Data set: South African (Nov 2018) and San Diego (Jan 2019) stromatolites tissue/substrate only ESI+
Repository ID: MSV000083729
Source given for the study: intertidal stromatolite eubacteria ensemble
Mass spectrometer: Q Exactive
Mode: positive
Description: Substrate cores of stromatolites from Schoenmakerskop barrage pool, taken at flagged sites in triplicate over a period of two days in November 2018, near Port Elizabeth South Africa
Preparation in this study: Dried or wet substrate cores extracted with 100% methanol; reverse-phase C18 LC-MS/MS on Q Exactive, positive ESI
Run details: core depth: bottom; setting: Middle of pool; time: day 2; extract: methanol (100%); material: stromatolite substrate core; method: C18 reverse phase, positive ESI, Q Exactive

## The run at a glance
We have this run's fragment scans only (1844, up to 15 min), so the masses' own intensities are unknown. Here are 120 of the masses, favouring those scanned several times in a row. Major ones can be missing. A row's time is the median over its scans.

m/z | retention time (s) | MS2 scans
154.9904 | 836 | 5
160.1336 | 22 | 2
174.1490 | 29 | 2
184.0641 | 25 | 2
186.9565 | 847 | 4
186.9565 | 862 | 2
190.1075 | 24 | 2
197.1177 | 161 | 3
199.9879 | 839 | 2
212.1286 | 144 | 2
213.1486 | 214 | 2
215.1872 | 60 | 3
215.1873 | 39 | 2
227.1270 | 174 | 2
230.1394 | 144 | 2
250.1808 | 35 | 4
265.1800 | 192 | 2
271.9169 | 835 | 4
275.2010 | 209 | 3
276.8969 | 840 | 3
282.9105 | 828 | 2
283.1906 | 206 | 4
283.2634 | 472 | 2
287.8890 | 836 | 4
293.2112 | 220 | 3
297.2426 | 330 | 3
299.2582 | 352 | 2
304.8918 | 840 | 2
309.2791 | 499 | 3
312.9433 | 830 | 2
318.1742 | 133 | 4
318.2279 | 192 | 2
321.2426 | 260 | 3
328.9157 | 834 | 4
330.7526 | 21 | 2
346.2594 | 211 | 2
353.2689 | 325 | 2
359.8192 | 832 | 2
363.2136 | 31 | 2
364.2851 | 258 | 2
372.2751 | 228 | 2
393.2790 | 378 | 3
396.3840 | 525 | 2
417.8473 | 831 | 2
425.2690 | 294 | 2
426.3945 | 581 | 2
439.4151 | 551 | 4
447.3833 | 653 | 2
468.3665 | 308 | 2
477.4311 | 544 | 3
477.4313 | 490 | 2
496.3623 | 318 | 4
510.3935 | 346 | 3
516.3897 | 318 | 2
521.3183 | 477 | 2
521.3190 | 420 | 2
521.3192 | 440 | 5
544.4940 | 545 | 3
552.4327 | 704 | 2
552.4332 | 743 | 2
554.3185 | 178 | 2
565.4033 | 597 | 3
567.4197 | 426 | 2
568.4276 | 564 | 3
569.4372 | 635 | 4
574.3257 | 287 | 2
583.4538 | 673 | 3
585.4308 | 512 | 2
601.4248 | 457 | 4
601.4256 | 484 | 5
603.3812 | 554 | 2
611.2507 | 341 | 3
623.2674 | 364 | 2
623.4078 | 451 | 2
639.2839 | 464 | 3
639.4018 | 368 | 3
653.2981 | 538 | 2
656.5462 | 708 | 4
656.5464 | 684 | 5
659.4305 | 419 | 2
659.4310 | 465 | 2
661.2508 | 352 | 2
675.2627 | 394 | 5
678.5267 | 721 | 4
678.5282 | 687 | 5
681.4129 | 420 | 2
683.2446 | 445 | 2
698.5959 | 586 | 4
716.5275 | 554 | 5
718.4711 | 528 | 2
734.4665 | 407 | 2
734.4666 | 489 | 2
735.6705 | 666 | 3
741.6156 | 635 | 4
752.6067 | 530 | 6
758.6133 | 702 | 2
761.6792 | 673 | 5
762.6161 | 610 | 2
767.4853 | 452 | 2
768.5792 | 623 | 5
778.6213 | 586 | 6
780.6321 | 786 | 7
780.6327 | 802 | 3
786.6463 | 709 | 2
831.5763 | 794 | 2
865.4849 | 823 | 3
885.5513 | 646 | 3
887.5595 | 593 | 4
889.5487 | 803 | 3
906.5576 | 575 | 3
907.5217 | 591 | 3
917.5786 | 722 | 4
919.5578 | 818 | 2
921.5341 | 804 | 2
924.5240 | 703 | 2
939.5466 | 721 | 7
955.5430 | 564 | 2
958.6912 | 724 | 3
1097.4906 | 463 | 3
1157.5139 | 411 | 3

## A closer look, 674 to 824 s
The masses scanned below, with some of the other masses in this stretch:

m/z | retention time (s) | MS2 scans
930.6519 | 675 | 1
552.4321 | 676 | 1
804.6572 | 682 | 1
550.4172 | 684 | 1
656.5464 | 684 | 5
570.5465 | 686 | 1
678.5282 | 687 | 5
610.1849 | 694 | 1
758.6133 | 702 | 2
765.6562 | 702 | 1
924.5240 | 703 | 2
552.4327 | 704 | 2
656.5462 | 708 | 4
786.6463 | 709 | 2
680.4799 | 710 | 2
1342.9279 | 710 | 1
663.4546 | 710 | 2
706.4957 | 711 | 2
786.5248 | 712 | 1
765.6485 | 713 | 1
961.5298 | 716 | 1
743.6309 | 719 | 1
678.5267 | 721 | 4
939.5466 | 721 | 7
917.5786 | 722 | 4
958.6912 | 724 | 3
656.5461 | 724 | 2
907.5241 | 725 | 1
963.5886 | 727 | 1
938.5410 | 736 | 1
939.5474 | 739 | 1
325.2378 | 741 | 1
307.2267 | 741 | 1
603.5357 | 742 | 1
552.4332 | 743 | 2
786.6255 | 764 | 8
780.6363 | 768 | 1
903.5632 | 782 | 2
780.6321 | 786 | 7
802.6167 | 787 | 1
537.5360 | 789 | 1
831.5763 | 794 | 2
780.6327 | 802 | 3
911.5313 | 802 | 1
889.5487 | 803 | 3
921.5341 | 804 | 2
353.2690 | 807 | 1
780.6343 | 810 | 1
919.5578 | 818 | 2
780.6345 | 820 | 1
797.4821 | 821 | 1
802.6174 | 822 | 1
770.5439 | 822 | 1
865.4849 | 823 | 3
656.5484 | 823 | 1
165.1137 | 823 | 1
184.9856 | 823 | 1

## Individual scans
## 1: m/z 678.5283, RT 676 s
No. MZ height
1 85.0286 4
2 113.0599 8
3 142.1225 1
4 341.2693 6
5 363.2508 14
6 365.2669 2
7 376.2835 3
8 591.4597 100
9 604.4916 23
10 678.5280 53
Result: Ion formula probably C38H73NNaO7+.
Annotated peaks:
- 85.0286 C4H5O2+
- 113.0599 C6H9O2+
- 341.2693 C20H37O4+
- 363.2508 C20H36NaO4+
- 678.5280 precursor

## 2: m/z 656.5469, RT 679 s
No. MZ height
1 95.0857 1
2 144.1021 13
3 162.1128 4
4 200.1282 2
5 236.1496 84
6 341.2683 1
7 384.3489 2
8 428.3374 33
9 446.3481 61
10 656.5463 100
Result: Fragments are those of a DGTS or DGTA betaine lipid. Mass fits DGTS 28:0, C38H73NO7, as [M+H]+.
Annotated peaks:
- 144.1021 C7H14NO2+
- 162.1128 C7H16NO3+
- 236.1496 C10H22NO5+
- 428.3374 C24H46NO5+
- 446.3481 C24H48NO6+
- 656.5463 precursor

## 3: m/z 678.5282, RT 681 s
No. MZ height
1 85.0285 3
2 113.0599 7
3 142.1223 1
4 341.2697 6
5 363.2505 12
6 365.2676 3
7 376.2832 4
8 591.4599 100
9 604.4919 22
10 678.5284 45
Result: Comes out with scan 2, and together they fit one molecule, C38H73NO7, as [M+H]+ there and [M+Na]+ here. That would make the ion C38H73NNaO7+.
Annotated peaks:
- 113.0599 C6H9O2+
- 341.2697 C20H37O4+
- 363.2505 C20H36NaO4+
- 678.5284 precursor

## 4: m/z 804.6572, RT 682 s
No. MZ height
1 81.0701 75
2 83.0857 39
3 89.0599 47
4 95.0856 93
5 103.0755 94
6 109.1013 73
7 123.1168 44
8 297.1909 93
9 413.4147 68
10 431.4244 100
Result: Fragments with one fitting formula: 123.1168 C9H15+, 109.1013 C8H13+, 103.0755 C5H11O2+, 95.0856 C7H11+, 89.0599 C4H9O2+, 83.0857 C6H11+, 81.0701 C6H9+. Commonly read as 89.0599 (polyethylene glycol unit), though other structures fit.

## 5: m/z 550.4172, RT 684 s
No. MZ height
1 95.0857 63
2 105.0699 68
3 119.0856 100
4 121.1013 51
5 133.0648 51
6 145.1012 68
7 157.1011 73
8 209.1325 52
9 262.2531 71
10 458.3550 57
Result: Fragments with one fitting formula: 157.1011 C12H13+, 145.1012 C11H13+, 121.1013 C9H13+, 119.0856 C9H11+, 105.0699 C8H9+, 95.0857 C7H11+.

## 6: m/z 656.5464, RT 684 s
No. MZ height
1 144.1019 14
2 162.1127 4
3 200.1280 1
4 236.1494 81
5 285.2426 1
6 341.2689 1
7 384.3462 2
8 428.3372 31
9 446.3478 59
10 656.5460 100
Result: Fragments are those of a DGTS or DGTA betaine lipid. Mass fits DGTS 28:0, C38H73NO7, as [M+H]+.
Annotated peaks:
- 144.1019 C7H14NO2+
- 162.1127 C7H16NO3+
- 236.1494 C10H22NO5+
- 428.3372 C24H46NO5+
- 446.3478 C24H48NO6+
- 656.5460 precursor

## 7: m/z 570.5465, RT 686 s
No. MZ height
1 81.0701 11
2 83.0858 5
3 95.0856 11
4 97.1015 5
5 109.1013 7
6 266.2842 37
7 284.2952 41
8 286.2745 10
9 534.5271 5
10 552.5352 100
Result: [M+H]+ of Cer 35:0;O3, C35H71NO4.
Annotated peaks:
- 81.0701 C6H9+
- 83.0858 C6H11+
- 95.0856 C7H11+
- 97.1015 C7H13+
- 109.1013 C8H13+
- 266.2842 C18H36N+
- 284.2952 C18H38NO+
- 286.2745 C17H36NO2+
- 534.5271 C35H68NO2+
- 552.5352 C35H70NO3+

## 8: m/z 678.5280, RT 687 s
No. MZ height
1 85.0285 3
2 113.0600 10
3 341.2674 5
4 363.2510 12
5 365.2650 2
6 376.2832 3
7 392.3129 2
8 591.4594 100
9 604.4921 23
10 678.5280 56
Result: Elutes with scan 2, and together they fit one molecule, C38H73NO7, as [M+H]+ there and [M+Na]+ here. That would make the ion C38H73NNaO7+.
Annotated peaks:
- 113.0600 C6H9O2+
- 363.2510 C20H36NaO4+
- 591.4594 C34H64NaO6+
- 678.5280 precursor

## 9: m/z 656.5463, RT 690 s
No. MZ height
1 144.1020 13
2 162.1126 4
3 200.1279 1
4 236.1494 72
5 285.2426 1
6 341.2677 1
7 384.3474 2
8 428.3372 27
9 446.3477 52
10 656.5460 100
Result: DGTS or DGTA betaine lipid; DGTS 28:0; C38H73NO7; [M+H]+. Only the total of carbons and double bonds is known.
Annotated peaks:
- 144.1020 C7H14NO2+
- 162.1126 C7H16NO3+
- 236.1494 C10H22NO5+
- 428.3372 C24H46NO5+
- 446.3477 C24H48NO6+
- 656.5460 precursor

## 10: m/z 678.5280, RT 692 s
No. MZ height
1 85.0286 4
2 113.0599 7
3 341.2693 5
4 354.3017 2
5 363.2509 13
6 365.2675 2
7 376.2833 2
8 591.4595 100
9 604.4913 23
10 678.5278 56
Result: This mass peaks at the same time as that of scan 2, and together they fit one molecule, C38H73NO7, as [M+H]+ there and [M+Na]+ here. The ion is then C38H73NNaO7+.
Annotated peaks:
- 85.0286 C4H5O2+
- 113.0599 C6H9O2+
- 341.2693 C20H37O4+
- 363.2509 C20H36NaO4+
- 678.5278 precursor

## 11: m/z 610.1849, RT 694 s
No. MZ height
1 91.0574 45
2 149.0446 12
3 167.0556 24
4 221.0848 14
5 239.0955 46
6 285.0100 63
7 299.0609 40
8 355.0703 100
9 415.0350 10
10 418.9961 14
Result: Likely siloxane background ion.

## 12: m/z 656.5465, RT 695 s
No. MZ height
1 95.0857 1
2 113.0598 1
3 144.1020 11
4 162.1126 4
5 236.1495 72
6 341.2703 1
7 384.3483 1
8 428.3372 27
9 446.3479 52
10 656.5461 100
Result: DGTS or DGTA betaine lipid; DGTS 28:0; C38H73NO7; [M+H]+.
Annotated peaks:
- 144.1020 C7H14NO2+
- 162.1126 C7H16NO3+
- 236.1495 C10H22NO5+
- 428.3372 C24H46NO5+
- 446.3479 C24H48NO6+
- 656.5461 precursor

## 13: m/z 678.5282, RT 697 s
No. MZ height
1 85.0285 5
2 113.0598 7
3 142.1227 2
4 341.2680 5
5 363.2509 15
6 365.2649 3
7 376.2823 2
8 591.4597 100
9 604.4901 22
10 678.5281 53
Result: This mass peaks at the same time as that of scan 2, and together they fit one molecule, C38H73NO7, as [M+H]+ there and [M+Na]+ here. So this ion is probably C38H73NNaO7+.
Annotated peaks:
- 85.0285 C4H5O2+
- 113.0598 C6H9O2+
- 363.2509 C20H36NaO4+
- 604.4901 C35H67NNaO5+
- 678.5281 precursor

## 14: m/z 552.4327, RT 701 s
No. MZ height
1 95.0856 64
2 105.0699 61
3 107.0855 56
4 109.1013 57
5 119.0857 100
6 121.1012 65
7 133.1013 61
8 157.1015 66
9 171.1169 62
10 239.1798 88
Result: Fragments with one fitting formula: 171.1169 C13H15+, 157.1015 C12H13+, 133.1013 C10H13+, 121.1012 C9H13+, 119.0857 C9H11+, 109.1013 C8H13+, 107.0855 C8H11+, 105.0699 C8H9+, 95.0856 C7H11+.

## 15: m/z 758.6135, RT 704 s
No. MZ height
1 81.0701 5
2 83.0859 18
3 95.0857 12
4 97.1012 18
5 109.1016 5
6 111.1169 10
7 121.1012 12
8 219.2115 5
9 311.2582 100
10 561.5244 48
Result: Tentative formulas, best first: C43H84NO9+, score 0.78. The first would be C43H83NO9 as [M+H]+. If C43H84NO9+: assigned product ions: 561.5244 C37H69O3+, 311.2582 C19H35O3+, 219.2115 C16H27+, 121.1012 C9H13+, 111.1169 C8H15+, 109.1016 C8H13+, 97.1012 C7H13+, 95.0857 C7H11+, 83.0859 C6H11+, 81.0701 C6H9+.

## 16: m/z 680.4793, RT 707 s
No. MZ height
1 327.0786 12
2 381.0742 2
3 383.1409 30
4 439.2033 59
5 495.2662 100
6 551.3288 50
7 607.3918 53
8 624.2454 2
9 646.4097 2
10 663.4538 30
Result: [M+NH4]+ of C42H63O4P, probably Tris(2,4-di-tert-butylphenyl)phosphate, CC(C)(C)c1ccc(OP(=O)(Oc2ccc(C(C)(C)C)cc2C(C)(C)C)Oc2ccc(C(C)(C)C)cc2C(C)(C)C)c(C(C)(C)C)c1.
Annotated peaks:
- 327.0786 C18H16O4P+
- 383.1409 C22H24O4P+
- 439.2033 C26H32O4P+
- 495.2662 C30H40O4P+
- 551.3288 C34H48O4P+
- 607.3918 C38H56O4P+
- 663.4538 C42H64O4P+
Structure candidates for C42H63O4P [M+NH4]+, most likely first:
- Tris(2,4-di-tert-butylphenyl)phosphate, CC(C)(C)c1ccc(OP(=O)(Oc2ccc(C(C)(C)C)cc2C(C)(C)C)Oc2ccc(C(C)(C)C)cc2C(C)(C)C)c(C(C)(C)C)c1: 0.84
- other: 0.16

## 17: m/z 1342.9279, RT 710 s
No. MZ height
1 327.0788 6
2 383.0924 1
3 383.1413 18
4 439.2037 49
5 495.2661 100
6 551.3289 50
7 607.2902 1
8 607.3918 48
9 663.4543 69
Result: Appears at about the same time as scan 16, and the two masses fit one molecule, C42H63O4P, as [M+NH4]+ there and [2M+NH4]+ here. So this ion is probably C84H130NO8P2+.

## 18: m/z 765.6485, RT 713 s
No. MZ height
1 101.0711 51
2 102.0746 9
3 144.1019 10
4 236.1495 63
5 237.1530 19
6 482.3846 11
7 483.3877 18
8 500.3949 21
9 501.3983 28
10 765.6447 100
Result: Fragments with one fitting formula: 101.0711 C4H9N2O+.

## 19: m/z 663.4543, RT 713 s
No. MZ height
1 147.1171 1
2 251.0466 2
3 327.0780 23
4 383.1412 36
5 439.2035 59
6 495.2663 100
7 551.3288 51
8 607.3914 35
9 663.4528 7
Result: Elutes with scan 16, and the two masses fit one molecule, C42H63O4P, as [M+NH4]+ there and [M+H]+ here. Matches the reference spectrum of Tris(2,4-di-tert-butylphenyl)phosphate. Formula C42H63O4P, ion [M+H]+, structure CC(C)(C)c1ccc(OP(=O)(Oc2ccc(C(C)(C)C)cc2C(C)(C)C)Oc2ccc(C(C)(C)C)cc2C(C)(C)C)c(C(C)(C)C)c1.
Annotated peaks:
- 383.1412 C22H24O4P+
- 439.2035 C26H32O4P+
- 495.2663 C30H40O4P+
- 551.3288 C34H48O4P+
- 607.3914 C38H56O4P+
- 663.4528 precursor

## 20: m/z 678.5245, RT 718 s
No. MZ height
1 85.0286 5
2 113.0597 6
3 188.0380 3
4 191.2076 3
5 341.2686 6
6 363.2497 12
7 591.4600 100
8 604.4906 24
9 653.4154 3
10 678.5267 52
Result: Ion formula probably C38H73NNaO7+.
Annotated peaks:
- 85.0286 C4H5O2+
- 113.0597 C6H9O2+
- 341.2686 C20H37O4+
- 363.2497 C20H36NaO4+
- 604.4906 C35H67NNaO5+
- 678.5267 precursor

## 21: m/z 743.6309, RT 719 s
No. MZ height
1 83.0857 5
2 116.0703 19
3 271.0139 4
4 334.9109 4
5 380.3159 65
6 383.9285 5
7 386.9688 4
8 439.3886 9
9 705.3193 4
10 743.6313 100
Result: Fragments with one fitting formula: 116.0703 C5H10NO2+, 83.0857 C6H11+. Tentative formulas, best first: C46H83N2O5+, score 0.28.

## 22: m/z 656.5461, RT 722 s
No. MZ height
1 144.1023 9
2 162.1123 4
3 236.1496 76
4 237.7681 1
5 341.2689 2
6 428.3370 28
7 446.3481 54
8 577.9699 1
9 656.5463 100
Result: [M+H]+ of DGTS 28:0, C38H73NO7 (rule-based lipid annotation).
Annotated peaks:
- 144.1023 C7H14NO2+
- 162.1123 C7H16NO3+
- 236.1496 C10H22NO5+
- 428.3370 C24H46NO5+
- 446.3481 C24H48NO6+
- 656.5463 precursor

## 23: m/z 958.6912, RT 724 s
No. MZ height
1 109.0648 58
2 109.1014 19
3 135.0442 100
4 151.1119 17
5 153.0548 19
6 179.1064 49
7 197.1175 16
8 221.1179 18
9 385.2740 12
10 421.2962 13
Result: Fragments with one fitting formula: 153.0548 C8H9O3+, 151.1119 C10H15O+, 109.1014 C8H13+.

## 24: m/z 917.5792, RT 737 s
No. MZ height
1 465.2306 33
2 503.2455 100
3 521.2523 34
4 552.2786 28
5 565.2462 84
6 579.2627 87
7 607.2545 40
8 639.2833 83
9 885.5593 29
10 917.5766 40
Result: Ion formula probably C56H77N4O7+.
Annotated peaks:
- 552.2786 C38H36N2O2+•
- 565.2462 C33H33N4O5+
- 579.2627 C34H35N4O5+
- 607.2545 C35H35N4O6+
- 639.2833 C36H39N4O7+
- 917.5766 precursor
Structure candidates for C56H76N4O7 [M+H]+, most likely first:
- C=Cc1c(C)c2cc3nc(c4c5nc(cc6[nH]c(cc1[nH]2)c(C)c6CC)C(C)=C5C(=O)OC4(OC)C(=O)OC)C(CCC(=O)OCC=C(C)CCCC(C)CCCC(C)CCCC(C)C)C3C: 0.27
- C=Cc1c2[nH]c(c1C)C=C1N=C(C(=C(O)C(=O)OC)C3=NC(=CC4=NC(=C2)C(C)=C4CC)C(C)=C3C(=O)OC)C(CCC(=O)OCC=C(C)CCCC(C)CCCC(C)CCCC(C)C)C1C: 0.04
- other: 0.69

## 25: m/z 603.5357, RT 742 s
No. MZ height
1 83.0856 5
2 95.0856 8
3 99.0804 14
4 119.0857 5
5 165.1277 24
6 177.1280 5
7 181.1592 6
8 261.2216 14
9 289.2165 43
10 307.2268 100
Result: Best formula C39H70O4 as [M+H]+; not identified further.
Annotated peaks:
- 83.0856 C6H11+
- 95.0856 C7H11+
- 99.0804 C6H11O+
- 119.0857 C9H11+
- 165.1277 C11H17O+
- 177.1280 C12H17O+
- 181.1592 C12H21O+
- 261.2216 C18H29O+
- 289.2165 C19H29O2+
- 307.2268 C19H31O3+

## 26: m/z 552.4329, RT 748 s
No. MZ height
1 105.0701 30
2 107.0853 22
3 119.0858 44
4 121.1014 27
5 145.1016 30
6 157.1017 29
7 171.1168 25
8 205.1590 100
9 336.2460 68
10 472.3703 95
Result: Fragments with one fitting formula: 171.1168 C13H15+, 157.1017 C12H13+, 145.1016 C11H13+, 121.1014 C9H13+, 119.0858 C9H11+, 107.0853 C8H11+, 105.0701 C8H9+.

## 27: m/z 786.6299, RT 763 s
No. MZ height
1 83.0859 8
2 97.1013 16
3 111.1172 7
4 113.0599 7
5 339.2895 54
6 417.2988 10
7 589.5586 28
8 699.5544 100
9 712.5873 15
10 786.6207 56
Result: Fragments with one fitting formula: 113.0599 C6H9O2+, 111.1172 C8H15+, 97.1013 C7H13+, 83.0859 C6H11+.

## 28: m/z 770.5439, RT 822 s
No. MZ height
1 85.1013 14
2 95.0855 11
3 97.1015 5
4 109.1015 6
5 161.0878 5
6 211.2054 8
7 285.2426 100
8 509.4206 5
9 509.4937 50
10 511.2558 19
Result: Fragments with one fitting formula: 109.1015 C8H13+, 95.0855 C7H11+, 85.1013 C6H13+.

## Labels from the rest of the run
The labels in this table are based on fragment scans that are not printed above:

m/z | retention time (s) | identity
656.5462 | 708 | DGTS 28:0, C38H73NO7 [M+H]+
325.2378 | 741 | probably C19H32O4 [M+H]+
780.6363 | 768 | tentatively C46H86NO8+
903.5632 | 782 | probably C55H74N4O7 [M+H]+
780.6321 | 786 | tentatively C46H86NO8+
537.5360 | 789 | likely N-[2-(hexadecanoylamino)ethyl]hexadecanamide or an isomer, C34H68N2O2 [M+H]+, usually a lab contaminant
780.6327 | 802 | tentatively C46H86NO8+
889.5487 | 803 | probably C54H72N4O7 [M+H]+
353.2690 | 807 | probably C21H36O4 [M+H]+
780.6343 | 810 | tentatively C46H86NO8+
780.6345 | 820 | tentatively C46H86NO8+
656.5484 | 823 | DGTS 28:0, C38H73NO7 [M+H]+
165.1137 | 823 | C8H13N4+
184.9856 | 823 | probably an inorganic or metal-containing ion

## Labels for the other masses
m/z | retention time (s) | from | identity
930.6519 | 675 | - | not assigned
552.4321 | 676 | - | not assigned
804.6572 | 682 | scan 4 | not assigned
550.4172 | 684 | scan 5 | not assigned
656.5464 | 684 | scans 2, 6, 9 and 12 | DGTS 28:0, C38H73NO7 [M+H]+
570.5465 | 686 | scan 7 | Cer 35:0;O3, C35H71NO4 [M+H]+
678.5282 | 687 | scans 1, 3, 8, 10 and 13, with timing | probably [M+Na]+ of the molecule that gives 656.5464 (DGTS 28:0)
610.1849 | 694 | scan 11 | probably a siloxane background ion
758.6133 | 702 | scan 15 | not assigned
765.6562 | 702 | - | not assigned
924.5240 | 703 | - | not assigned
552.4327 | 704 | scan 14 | not assigned
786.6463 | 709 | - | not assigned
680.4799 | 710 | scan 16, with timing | probably [M+NH4]+ of the molecule that gives 663.4546 (putatively Tris(2,4-di-tert-butylphenyl)phosphate), usually a lab contaminant
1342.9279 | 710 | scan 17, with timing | probably [2M+NH4]+ of the molecule that gives 663.4546 (putatively Tris(2,4-di-tert-butylphenyl)phosphate), usually a lab contaminant
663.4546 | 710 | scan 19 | putatively Tris(2,4-di-tert-butylphenyl)phosphate, C42H63O4P [M+H]+, usually a lab contaminant
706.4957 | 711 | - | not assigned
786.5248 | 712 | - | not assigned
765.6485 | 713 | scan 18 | not assigned
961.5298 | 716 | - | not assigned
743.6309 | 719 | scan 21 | not assigned
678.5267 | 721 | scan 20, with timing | probably [M+Na]+ of the molecule that gives 656.5461 (DGTS 28:0)
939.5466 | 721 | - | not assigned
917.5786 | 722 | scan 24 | tentatively C56H77N4O7+
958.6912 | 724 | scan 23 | not assigned
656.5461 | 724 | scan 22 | DGTS 28:0, C38H73NO7 [M+H]+
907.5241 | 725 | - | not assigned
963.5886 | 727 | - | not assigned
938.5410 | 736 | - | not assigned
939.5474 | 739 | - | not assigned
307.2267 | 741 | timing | probably [M+H-H2O]+ of the molecule that gives 325.2378 (C19H32O4)
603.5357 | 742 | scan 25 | probably C39H70O4 [M+H]+
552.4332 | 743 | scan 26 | not assigned
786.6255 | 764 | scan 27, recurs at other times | not assigned (perhaps background, or a peak's tail)
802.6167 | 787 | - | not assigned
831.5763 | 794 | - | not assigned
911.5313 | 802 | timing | probably [M+Na]+ of the molecule that gives 889.5487 (C54H72N4O7)
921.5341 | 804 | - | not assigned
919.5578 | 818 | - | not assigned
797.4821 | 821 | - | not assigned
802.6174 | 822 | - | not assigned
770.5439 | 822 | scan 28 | not assigned
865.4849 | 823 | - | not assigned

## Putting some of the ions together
- At 684 s, 2 masses probably come from one molecule, DGTS 28:0 (C38H73NO7): 656.5464 [M+H]+ and 678.5282 [M+Na]+.
- At 710 s, 3 masses probably come from one molecule, putatively Tris(2,4-di-tert-butylphenyl)phosphate (C42H63O4P), usually a lab contaminant: 663.4546 [M+H]+, 680.4799 [M+NH4]+ and 1342.9279 [2M+NH4]+.
- At 724 s, 2 masses probably come from one molecule, DGTS 28:0 (C38H73NO7): 656.5461 [M+H]+ and 678.5267 [M+Na]+.
- At 741 s, 2 masses probably come from one molecule, C19H32O4: 325.2378 [M+H]+ and 307.2267 [M+H-H2O]+.
- At 803 s, 2 masses probably come from one molecule, C54H72N4O7: 889.5487 [M+H]+ and 911.5313 [M+Na]+.